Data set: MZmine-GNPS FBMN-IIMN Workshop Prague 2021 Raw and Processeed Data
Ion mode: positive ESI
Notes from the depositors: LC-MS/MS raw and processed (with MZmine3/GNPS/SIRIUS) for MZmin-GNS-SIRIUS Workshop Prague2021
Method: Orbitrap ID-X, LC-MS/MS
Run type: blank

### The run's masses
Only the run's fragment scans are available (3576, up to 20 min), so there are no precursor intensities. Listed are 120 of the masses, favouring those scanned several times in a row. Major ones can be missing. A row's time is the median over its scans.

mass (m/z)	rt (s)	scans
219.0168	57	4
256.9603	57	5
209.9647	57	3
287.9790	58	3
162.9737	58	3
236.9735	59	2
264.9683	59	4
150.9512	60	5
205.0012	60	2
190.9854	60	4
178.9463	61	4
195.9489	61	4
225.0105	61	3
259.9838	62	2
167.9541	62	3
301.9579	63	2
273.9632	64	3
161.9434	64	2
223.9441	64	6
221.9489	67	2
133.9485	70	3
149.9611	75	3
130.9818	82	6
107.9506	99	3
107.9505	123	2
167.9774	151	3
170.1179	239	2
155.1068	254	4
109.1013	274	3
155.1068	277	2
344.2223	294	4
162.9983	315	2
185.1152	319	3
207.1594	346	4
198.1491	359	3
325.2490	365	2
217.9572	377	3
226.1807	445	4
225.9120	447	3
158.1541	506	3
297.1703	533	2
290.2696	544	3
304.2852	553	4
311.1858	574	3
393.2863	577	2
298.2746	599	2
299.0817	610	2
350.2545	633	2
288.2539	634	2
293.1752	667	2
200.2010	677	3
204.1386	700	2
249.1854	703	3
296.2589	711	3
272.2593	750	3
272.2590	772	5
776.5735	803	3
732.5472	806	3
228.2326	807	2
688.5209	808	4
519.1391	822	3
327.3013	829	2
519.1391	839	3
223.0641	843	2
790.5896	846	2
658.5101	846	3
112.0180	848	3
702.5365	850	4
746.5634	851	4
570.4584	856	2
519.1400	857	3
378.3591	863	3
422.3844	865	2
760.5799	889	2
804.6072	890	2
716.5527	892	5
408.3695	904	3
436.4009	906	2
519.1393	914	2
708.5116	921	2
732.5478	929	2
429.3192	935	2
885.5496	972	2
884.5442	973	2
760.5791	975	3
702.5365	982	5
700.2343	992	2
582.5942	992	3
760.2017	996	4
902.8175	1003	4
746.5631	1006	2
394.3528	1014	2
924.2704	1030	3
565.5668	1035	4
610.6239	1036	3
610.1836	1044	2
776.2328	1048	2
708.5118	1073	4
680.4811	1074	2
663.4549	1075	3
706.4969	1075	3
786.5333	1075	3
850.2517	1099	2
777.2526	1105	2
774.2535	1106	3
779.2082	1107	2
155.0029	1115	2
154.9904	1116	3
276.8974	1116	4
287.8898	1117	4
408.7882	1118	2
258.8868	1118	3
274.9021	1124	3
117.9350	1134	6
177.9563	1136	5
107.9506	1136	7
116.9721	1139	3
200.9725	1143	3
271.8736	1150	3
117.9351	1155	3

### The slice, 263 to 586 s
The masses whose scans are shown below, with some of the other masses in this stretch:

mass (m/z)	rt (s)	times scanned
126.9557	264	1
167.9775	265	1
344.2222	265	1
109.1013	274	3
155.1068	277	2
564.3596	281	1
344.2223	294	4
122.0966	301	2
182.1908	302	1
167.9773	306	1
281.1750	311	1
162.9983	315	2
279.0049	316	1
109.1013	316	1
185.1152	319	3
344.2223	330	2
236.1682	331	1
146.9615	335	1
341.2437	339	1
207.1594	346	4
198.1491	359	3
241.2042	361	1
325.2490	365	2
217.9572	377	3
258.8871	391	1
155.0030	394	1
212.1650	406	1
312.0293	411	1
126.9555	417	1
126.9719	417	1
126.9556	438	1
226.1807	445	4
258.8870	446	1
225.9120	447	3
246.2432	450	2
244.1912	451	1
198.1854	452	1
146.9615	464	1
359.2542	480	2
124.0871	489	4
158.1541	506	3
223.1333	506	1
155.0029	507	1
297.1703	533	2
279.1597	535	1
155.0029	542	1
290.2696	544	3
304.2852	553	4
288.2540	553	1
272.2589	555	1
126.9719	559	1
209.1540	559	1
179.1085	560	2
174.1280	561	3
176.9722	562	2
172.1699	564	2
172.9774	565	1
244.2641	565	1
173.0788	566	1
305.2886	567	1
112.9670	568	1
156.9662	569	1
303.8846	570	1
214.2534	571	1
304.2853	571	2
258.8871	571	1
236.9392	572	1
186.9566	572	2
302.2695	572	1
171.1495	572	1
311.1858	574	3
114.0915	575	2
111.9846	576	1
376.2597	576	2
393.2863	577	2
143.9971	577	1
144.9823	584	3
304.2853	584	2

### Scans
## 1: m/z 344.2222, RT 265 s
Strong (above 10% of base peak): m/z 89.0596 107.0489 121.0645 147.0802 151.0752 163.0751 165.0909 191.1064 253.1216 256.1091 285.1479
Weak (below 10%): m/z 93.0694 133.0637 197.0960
Best ion formula, uncertain: C21H30NO3+. (p = 0.64).
Peak formulas, by exact mass: 93.0694: C7H9+; 107.0489: C7H7O+; 121.0645: C8H9O+; 133.0637: C9H9O+; 147.0802: C10H11O+; 151.0752: C9H11O2+; 163.0751: C10H11O2+; 165.0909: C10H13O2+; 191.1064: C12H15O2+; 197.0960: C14H13O+; 256.1091: C16H16O3+•; 285.1479: C18H21O3+ (C3H9N lost)

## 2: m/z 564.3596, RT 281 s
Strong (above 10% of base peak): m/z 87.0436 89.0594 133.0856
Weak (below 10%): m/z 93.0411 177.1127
Best structure, with high confidence: dodecaethylene glycol, OCCOCCOCCOCCOCCOCCOCCOCCOCCOCCOCCOCCO (C24H50O13, [M+NH4]+). (p = 0.97). Class: Organooxygen compounds.
Peak formulas, by exact mass: 87.0436: C4H7O2+; 89.0594: C4H9O2+; 133.0856: C6H13O3+
Ranked candidates for C24H50O13 [M+NH4]+: dodecaethylene glycol, OCCOCCOCCOCCOCCOCCOCCOCCOCCOCCOCCOCCO: 97%; not listed: 3%

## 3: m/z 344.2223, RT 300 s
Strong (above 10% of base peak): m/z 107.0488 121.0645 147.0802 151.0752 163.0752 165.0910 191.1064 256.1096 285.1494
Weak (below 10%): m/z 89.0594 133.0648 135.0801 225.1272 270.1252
Best ion formula, uncertain: C21H30NO3+. (p = 0.64).
Peak formulas, by exact mass: 107.0488: C7H7O+; 121.0645: C8H9O+; 133.0648: C9H9O+; 135.0801: C9H11O+; 147.0802: C10H11O+; 151.0752: C9H11O2+; 163.0752: C10H11O2+; 165.0910: C10H13O2+; 191.1064: C12H15O2+; 225.1272: C16H17O+; 256.1096: C16H16O3+•

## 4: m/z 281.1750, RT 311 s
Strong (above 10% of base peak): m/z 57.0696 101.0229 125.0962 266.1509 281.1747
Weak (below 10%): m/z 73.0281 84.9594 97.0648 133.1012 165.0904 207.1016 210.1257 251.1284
C16H25O4+; most likely C16H24O4 as [M+H]+. No structure assigned. (p = 0.94).
Peak formulas, by exact mass: 57.0696: C4H9+; 73.0281: C3H5O2+; 97.0648: C6H9O+; 101.0229: C4H5O3+; 125.0962: C8H13O+; 133.1012: C10H13+; 165.0904: C10H13O2+; 207.1016: C12H15O3+ (C4H10O lost); 266.1509: C15H22O4+•; 281.1747: precursor

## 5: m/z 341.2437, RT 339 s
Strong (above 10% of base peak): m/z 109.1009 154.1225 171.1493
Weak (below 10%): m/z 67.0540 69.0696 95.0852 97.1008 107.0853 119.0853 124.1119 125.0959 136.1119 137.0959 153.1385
C18H33N2O4+; most likely C18H32N2O4 as [M+H]+. No structure assigned. (p = 0.94). Class: Fatty Acyls.
Peak formulas, by exact mass: 109.1009: C8H13+; 154.1225: C9H16NO+; 171.1493: C9H19N2O+

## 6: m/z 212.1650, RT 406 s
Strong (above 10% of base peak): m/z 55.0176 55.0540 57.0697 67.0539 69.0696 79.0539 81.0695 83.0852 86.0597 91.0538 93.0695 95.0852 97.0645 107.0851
The ion is C12H22NO2+. (p = 1.00).
Peak formulas, by exact mass: 55.0176: C3H3O+; 55.0540: C4H7+; 57.0697: C4H9+; 67.0539: C5H7+; 69.0696: C5H9+; 79.0539: C6H7+; 81.0695: C6H9+; 83.0852: C6H11+; 86.0597: C4H8NO+; 91.0538: C7H7+; 93.0695: C7H9+; 95.0852: C7H11+; 97.0645: C6H9O+; 107.0851: C8H11+

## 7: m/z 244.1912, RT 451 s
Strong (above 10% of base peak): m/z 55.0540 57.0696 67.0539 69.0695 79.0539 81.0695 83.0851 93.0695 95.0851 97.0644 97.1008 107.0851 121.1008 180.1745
Level 3: related to the [M+H]+ ion of Brassylic acid, O=C(O)CCCCCCCCCCCC(=O)O, with +HN -O (-0.9840 Da). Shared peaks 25, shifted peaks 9. Likely C13H25NO3, observed as [M+H]+. Probably O replaced by NH (such as acid to amide); the site is not known. The link is tentative.
Peak formulas, by exact mass: 55.0540: C4H7+; 57.0696: C4H9+; 67.0539: C5H7+; 69.0695: C5H9+; 79.0539: C6H7+; 81.0695: C6H9+; 83.0851: C6H11+; 93.0695: C7H9+; 95.0851: C7H11+; 97.0644: C6H9O+; 97.1008: C7H13+; 107.0851: C8H11+; 121.1008: C9H13+; 180.1745: C12H22N+ (CH2O2 + H2O lost)

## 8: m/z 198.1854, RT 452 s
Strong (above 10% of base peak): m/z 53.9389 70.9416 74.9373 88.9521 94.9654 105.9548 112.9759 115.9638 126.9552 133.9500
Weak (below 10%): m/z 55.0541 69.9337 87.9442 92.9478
Best ion formula, uncertain: C12H24NO+. The call may need more than this one scan. Some main peaks are unassigned, so the spectrum may be mixed.

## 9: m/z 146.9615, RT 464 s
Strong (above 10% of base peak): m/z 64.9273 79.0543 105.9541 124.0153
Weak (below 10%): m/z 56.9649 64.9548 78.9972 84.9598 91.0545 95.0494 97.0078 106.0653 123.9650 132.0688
No confident formula. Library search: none.

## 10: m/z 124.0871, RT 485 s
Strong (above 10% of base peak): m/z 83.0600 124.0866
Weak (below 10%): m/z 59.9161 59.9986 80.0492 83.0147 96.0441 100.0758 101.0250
The ion is C6H10N3+. (p = 0.96).
Peak formulas, by exact mass: 80.0492: C5H6N+ (CH4N2 lost); 83.0600: C4H7N2+ (C2H3N lost); 124.0866: precursor

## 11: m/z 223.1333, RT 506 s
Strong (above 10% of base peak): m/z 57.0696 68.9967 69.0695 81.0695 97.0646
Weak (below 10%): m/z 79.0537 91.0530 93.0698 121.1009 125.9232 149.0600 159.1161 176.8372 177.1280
The ion is C13H19O3+. (p = 1.00).
Peak formulas, by exact mass: 57.0696: C4H9+; 68.9967: C3HO2+; 69.0695: C5H9+; 79.0537: C6H7+; 81.0695: C6H9+; 91.0530: C7H7+; 93.0698: C7H9+; 97.0646: C6H9O+; 121.1009: C9H13+; 149.0600: C9H9O2+ (C4H10O lost); 159.1161: C12H15+ (CH2O2 + H2O lost)

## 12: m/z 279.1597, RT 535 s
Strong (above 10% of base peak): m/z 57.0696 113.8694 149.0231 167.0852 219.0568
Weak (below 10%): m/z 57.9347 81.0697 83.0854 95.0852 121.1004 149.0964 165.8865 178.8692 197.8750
C16H23O4+; most likely C16H22O4 as [M+H]+. No structure assigned.

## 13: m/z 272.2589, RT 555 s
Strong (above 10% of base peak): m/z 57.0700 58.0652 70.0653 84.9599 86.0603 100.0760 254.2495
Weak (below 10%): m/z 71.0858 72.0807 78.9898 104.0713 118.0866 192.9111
The ion is C16H34NO2+. (p = 1.00).
Peak formulas, by exact mass: 57.0700: C4H9+; 58.0652: C3H8N+; 70.0653: C4H8N+; 71.0858: C5H11+; 72.0807: C4H10N+; 86.0603: C4H8NO+; 100.0760: C5H10NO+; 104.0713: C4H10NO2+; 118.0866: C5H12NO2+

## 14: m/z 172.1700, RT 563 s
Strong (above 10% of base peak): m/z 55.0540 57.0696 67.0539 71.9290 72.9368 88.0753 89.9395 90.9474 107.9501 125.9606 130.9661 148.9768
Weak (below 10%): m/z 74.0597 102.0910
Best ion formula, uncertain: C10H22NO+. Some main peaks are unassigned, so the spectrum may be mixed.

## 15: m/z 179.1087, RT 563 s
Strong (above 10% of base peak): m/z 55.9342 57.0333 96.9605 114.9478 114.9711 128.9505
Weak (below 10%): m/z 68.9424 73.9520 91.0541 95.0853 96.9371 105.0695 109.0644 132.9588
No confident formula. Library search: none.

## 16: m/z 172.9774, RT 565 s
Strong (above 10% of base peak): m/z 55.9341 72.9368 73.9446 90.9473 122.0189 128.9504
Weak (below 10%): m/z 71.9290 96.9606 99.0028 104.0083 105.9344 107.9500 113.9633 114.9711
Reads as inorganic or metal-containing ion. (p = 0.80)

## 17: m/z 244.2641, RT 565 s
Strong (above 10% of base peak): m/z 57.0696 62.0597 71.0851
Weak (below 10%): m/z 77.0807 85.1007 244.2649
C15H34NO+; most likely C15H33NO as [M+H]+. No structure assigned. (p = 0.99).
Peak formulas, by exact mass: 57.0696: C4H9+; 62.0597: C2H8NO+; 71.0851: C5H11+; 85.1007: C6H13+; 244.2649: precursor
Ranked candidates for C15H33NO [M+H]+: 2-(tridecan-2-ylamino)ethanol, CCCCCCCCCCCC(C)NCCO: 16%; not listed: 84%

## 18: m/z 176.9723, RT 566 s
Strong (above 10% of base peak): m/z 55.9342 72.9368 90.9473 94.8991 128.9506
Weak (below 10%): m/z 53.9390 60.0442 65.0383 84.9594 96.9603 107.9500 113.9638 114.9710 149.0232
Reads as inorganic or metal-containing ion. (p = 0.80)

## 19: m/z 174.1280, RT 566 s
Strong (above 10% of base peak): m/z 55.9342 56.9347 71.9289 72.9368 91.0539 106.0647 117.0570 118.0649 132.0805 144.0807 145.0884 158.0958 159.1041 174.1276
C12H16N+; most likely C12H15N as [M+H]+. No structure assigned. (p = 0.80).
Peak formulas, by exact mass: 91.0539: C7H7+ (C5H9N lost); 106.0647: C7H8N+ (C5H8 lost); 117.0570: C8H7N+•; 118.0649: C8H8N+ (C4H8 lost); 132.0805: C9H10N+ (C3H6 lost); 144.0807: C10H10N+ (C2H6 lost); 145.0884: C10H11N+•; 158.0958: C11H12N+ (CH4 lost); 159.1041: C11H13N+•; 174.1276: precursor
Ranked candidates for C12H15N [M+H]+: 2,2,4-Trimethyl-1,2-dihydroquinoline, CC1=CC(C)(C)Nc2ccccc21: 46%; 2,2,3-trimethyl-1H-quinoline, CC1=Cc2ccccc2NC1(C)C: 6%; not listed: 48%

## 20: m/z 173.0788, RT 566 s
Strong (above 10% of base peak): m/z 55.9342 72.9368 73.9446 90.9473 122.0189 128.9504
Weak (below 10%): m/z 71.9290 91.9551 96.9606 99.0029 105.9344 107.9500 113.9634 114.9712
Reads as inorganic or metal-containing ion. (p = 0.80)

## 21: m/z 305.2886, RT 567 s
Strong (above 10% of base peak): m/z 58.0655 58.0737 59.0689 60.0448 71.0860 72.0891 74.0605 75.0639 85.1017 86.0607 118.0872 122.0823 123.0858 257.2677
C17H38NO3+; most likely C17H37NO3 as [M+H]+. No structure assigned. The selected precursor is its M+1 isotope peak. (p = 0.73)

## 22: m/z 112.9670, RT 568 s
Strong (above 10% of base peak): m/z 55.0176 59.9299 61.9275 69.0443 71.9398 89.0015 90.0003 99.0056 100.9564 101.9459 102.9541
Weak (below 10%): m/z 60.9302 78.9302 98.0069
Reads as inorganic or metal-containing ion. (p = 0.80)

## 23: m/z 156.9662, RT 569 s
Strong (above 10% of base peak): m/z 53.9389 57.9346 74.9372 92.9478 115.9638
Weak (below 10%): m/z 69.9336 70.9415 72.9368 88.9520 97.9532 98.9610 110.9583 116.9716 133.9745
Reads as inorganic or metal-containing ion. (p = 0.80)

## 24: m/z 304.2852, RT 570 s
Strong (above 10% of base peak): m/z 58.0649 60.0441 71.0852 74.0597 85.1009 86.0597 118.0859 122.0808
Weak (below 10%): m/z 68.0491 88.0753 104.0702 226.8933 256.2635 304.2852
C17H38NO3+; most likely C17H37NO3 as [M+H]+. No structure assigned. (p = 0.78).
Peak formulas, by exact mass: 58.0649: C3H8N+; 60.0441: C2H6NO+; 68.0491: C4H6N+; 71.0852: C5H11+; 74.0597: C3H8NO+; 85.1009: C6H13+; 86.0597: C4H8NO+; 88.0753: C4H10NO+; 104.0702: C4H10NO2+; 118.0859: C5H12NO2+; 122.0808: C4H12NO3+; 256.2635: C16H34NO+ (CH4O2 lost); 304.2852: precursor
Ranked candidates for C17H37NO3 [M+H]+: N,N-bis(2-hydroxyethyl)tridecan-1-amine oxide, CCCCCCCCCCCCC[N+]([O-])(CCO)CCO: 51%; CCCCCCCCCCCC(C)[N+]([O-])(CCO)CCO (in silico): 3%; not listed: 46%

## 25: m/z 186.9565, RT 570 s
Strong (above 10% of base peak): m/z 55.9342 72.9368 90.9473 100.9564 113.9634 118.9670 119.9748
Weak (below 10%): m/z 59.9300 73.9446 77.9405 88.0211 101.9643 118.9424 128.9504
Reads as inorganic or metal-containing ion. (p = 0.80)

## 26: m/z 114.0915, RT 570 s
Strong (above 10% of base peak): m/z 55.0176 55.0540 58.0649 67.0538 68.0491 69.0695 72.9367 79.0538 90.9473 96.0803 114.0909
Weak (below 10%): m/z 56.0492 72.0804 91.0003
C6H12NO+; most likely C6H11NO as [M+H]+. No structure assigned. (p = 0.79).
Peak formulas, by exact mass: 55.0176: C3H3O+ (C3H9N lost); 55.0540: C4H7+ (C2H5NO lost); 56.0492: C3H6N+ (C3H6O lost); 58.0649: C3H8N+ (C3H4O lost); 67.0538: C5H7+ (CH5NO lost); 68.0491: C4H6N+ (C2H6O lost); 69.0695: C5H9+ (CH3NO lost); 72.0804: C4H10N+ (C2H2O lost); 79.0538: C6H7+ (H2O + NH3 lost); 96.0803: C6H10N+ (H2O lost); 114.0909: precursor
Ranked candidates: Caprolactam, OC1=NCCCCC1 as [M+H]+: 12%; Aminocaproic acid, NCCCCCC(=O)O as [M+H-H2O]+: 4%; Leucine, CC(C)CC(N)C(=O)O as [M+H-H2O]+: 4%; 3-iminohexan-2-one, CCCC(=N)C(C)=O as [M+H]+: 3%; not listed: 77%

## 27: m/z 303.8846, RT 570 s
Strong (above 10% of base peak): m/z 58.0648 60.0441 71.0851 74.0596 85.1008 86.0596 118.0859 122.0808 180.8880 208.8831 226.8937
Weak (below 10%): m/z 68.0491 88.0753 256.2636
Reads as inorganic or metal-containing ion. A better scan would help confirm this. (p = 0.78)

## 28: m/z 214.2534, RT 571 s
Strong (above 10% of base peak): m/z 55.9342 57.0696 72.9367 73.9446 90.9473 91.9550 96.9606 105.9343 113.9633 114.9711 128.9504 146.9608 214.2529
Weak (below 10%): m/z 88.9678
Reads as inorganic or metal-containing ion. (p = 0.80)

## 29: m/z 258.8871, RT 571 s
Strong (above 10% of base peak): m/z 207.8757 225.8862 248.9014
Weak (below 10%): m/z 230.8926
Reads as inorganic or metal-containing ion. A better scan would help confirm this. (p = 0.78)

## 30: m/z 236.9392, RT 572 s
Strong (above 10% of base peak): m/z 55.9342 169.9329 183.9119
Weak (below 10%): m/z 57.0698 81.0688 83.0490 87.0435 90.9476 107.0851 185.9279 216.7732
Reads as inorganic or metal-containing ion. (p = 0.80)

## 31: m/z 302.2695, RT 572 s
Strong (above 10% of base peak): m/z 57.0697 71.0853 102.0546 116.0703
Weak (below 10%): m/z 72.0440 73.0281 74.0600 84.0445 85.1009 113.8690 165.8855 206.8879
[M+H]+ of C17H35NO3; a weak lead is CCCCCCCCCCCCCNC(C(=O)O)C(C)O or something close to it. (p = 0.59). Class: Carboxylic acids and derivatives.
Peak formulas, by exact mass: 57.0697: C4H9+; 71.0853: C5H11+; 73.0281: C3H5O2+; 102.0546: C4H8NO2+; 116.0703: C5H10NO2+

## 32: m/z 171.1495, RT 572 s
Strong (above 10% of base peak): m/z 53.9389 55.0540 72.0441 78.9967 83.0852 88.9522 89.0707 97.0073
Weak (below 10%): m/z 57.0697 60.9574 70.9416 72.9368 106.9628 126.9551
[M+H]+ of C9H18N2O; best candidate, uncertain: 3-Cyclohexyl-1,1-dimethylurea, CN(C)C(=O)NC1CCCCC1. (p = 0.51).
Peak formulas, by exact mass: 55.0540: C4H7+; 57.0697: C4H9+; 72.0441: C3H6NO+ (C6H13N lost); 83.0852: C6H11+ (C3H8N2O lost); 89.0707: C3H9N2O+ (C6H10 lost)
Ranked candidates for C9H18N2O [M+H]+: 3-Cyclohexyl-1,1-dimethylurea, CN(C)C(=O)NC1CCCCC1: 51%; not listed: 49%

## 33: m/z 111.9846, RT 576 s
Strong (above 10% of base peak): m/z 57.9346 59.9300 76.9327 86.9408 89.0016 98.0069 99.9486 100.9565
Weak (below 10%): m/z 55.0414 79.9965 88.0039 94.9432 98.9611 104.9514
Reads as inorganic or metal-containing ion. (p = 0.80)

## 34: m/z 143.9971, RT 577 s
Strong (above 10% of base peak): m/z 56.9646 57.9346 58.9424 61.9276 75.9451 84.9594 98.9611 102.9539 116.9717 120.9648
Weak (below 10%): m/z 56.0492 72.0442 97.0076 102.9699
Reads as inorganic or metal-containing ion. (p = 0.80)

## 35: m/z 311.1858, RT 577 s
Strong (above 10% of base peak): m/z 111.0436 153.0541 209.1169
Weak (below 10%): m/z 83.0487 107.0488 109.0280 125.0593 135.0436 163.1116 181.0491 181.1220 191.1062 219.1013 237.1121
C17H27O5+; most likely C17H26O5 as [M+H]+. No structure assigned. (p = 0.90).
Peak formulas, by exact mass: 111.0436: C6H7O2+; 125.0593: C7H9O2+; 153.0541: C8H9O3+; 181.1220: C11H17O2+; 191.1062: C12H15O2+; 209.1169: C12H17O3+; 237.1121: C13H17O4+ (C4H10O lost)

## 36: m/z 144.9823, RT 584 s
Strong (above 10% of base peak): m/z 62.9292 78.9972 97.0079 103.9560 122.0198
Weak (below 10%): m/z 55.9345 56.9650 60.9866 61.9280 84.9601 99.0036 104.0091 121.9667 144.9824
Reads as inorganic or metal-containing ion. (p = 0.80)

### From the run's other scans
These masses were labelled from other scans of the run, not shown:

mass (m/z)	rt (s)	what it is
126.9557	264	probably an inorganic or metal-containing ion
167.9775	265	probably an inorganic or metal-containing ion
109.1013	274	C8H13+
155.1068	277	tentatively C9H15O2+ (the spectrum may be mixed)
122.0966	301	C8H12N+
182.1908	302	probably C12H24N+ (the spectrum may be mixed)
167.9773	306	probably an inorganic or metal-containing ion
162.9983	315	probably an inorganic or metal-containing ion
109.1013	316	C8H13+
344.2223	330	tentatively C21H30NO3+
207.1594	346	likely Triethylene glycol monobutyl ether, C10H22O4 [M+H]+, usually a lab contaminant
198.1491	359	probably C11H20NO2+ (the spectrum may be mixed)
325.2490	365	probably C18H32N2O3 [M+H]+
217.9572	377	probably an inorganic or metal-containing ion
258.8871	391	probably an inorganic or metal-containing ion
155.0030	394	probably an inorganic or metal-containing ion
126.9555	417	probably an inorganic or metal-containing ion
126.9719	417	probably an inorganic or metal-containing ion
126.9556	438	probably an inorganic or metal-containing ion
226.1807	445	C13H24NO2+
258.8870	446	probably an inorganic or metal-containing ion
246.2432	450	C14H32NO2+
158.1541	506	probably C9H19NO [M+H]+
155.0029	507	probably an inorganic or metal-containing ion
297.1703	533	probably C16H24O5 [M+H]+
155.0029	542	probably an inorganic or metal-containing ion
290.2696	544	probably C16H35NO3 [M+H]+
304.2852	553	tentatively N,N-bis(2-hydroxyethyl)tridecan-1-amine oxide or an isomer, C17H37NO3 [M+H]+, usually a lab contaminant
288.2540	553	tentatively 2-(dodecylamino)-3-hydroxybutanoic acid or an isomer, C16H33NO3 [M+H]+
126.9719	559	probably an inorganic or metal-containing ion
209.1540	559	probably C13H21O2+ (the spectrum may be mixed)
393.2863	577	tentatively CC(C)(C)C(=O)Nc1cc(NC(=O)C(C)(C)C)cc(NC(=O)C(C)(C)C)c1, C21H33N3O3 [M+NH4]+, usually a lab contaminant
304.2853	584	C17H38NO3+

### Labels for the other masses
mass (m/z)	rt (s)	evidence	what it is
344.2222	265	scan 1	tentatively C21H30NO3+
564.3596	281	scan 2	dodecaethylene glycol, C24H50O13 [M+NH4]+, usually a lab contaminant
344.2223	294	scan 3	tentatively C21H30NO3+
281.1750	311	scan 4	probably C16H24O4 [M+H]+
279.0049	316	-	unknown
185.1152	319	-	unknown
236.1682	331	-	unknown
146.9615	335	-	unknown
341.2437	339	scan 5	probably C18H32N2O4 [M+H]+
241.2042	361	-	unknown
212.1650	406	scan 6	C12H22NO2+
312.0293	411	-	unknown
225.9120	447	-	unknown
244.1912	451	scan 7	probably C13H25NO3 [M+H]+
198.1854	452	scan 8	tentatively C12H24NO+ (the spectrum may be mixed)
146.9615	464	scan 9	unknown
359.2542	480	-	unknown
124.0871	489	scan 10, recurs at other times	C6H10N3+ (perhaps background, or a peak's tail)
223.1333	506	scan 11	C13H19O3+
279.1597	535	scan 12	probably C16H22O4 [M+H]+
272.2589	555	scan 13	C16H34NO2+
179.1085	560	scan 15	unknown
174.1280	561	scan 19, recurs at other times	probably C12H15N [M+H]+ (perhaps background, or a peak's tail)
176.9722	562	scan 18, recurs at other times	probably an inorganic or metal-containing ion (perhaps background, or a peak's tail)
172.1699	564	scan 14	tentatively C10H22NO+ (the spectrum may be mixed)
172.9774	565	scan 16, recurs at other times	probably an inorganic or metal-containing ion (perhaps background, or a peak's tail)
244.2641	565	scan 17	probably C15H33NO [M+H]+
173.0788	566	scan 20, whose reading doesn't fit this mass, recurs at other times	unknown (perhaps background, or a peak's tail)
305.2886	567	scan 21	perhaps an isotope peak of C17H38NO3+
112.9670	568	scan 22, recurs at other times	probably an inorganic or metal-containing ion (perhaps background, or a peak's tail)
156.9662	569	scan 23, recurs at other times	probably an inorganic or metal-containing ion (perhaps background, or a peak's tail)
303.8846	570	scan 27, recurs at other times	probably an inorganic or metal-containing ion (perhaps background, or a peak's tail)
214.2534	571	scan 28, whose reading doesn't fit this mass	unknown
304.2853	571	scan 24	probably C17H37NO3 [M+H]+
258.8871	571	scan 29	probably an inorganic or metal-containing ion
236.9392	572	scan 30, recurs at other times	probably an inorganic or metal-containing ion (perhaps background, or a peak's tail)
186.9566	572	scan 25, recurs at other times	probably an inorganic or metal-containing ion (perhaps background, or a peak's tail)
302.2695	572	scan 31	tentatively CCCCCCCCCCCCCNC(C(=O)O)C(C)O or an isomer, C17H35NO3 [M+H]+
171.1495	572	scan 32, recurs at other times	tentatively 3-Cyclohexyl-1,1-dimethylurea, C9H18N2O [M+H]+ (perhaps background, or a peak's tail)
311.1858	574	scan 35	probably C17H26O5 [M+H]+
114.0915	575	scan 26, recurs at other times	probably C6H11NO [M+H]+ (perhaps background, or a peak's tail)
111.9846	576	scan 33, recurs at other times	probably an inorganic or metal-containing ion (perhaps background, or a peak's tail)
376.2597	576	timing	probably [M+H]+ of the molecule that gives 393.2863 (C21H33N3O3), usually a lab contaminant
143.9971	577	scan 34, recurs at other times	probably an inorganic or metal-containing ion (perhaps background, or a peak's tail)
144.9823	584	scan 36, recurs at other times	probably an inorganic or metal-containing ion (perhaps background, or a peak's tail)

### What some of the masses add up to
- At 577 s, 2 masses probably come from one molecule, tentatively CC(C)(C)C(=O)Nc1cc(NC(=O)C(C)(C)C)cc(NC(=O)C(C)(C)C)c1 (C21H33N3O3), usually a lab contaminant: 393.2863 [M+NH4]+ and 376.2597 [M+H]+.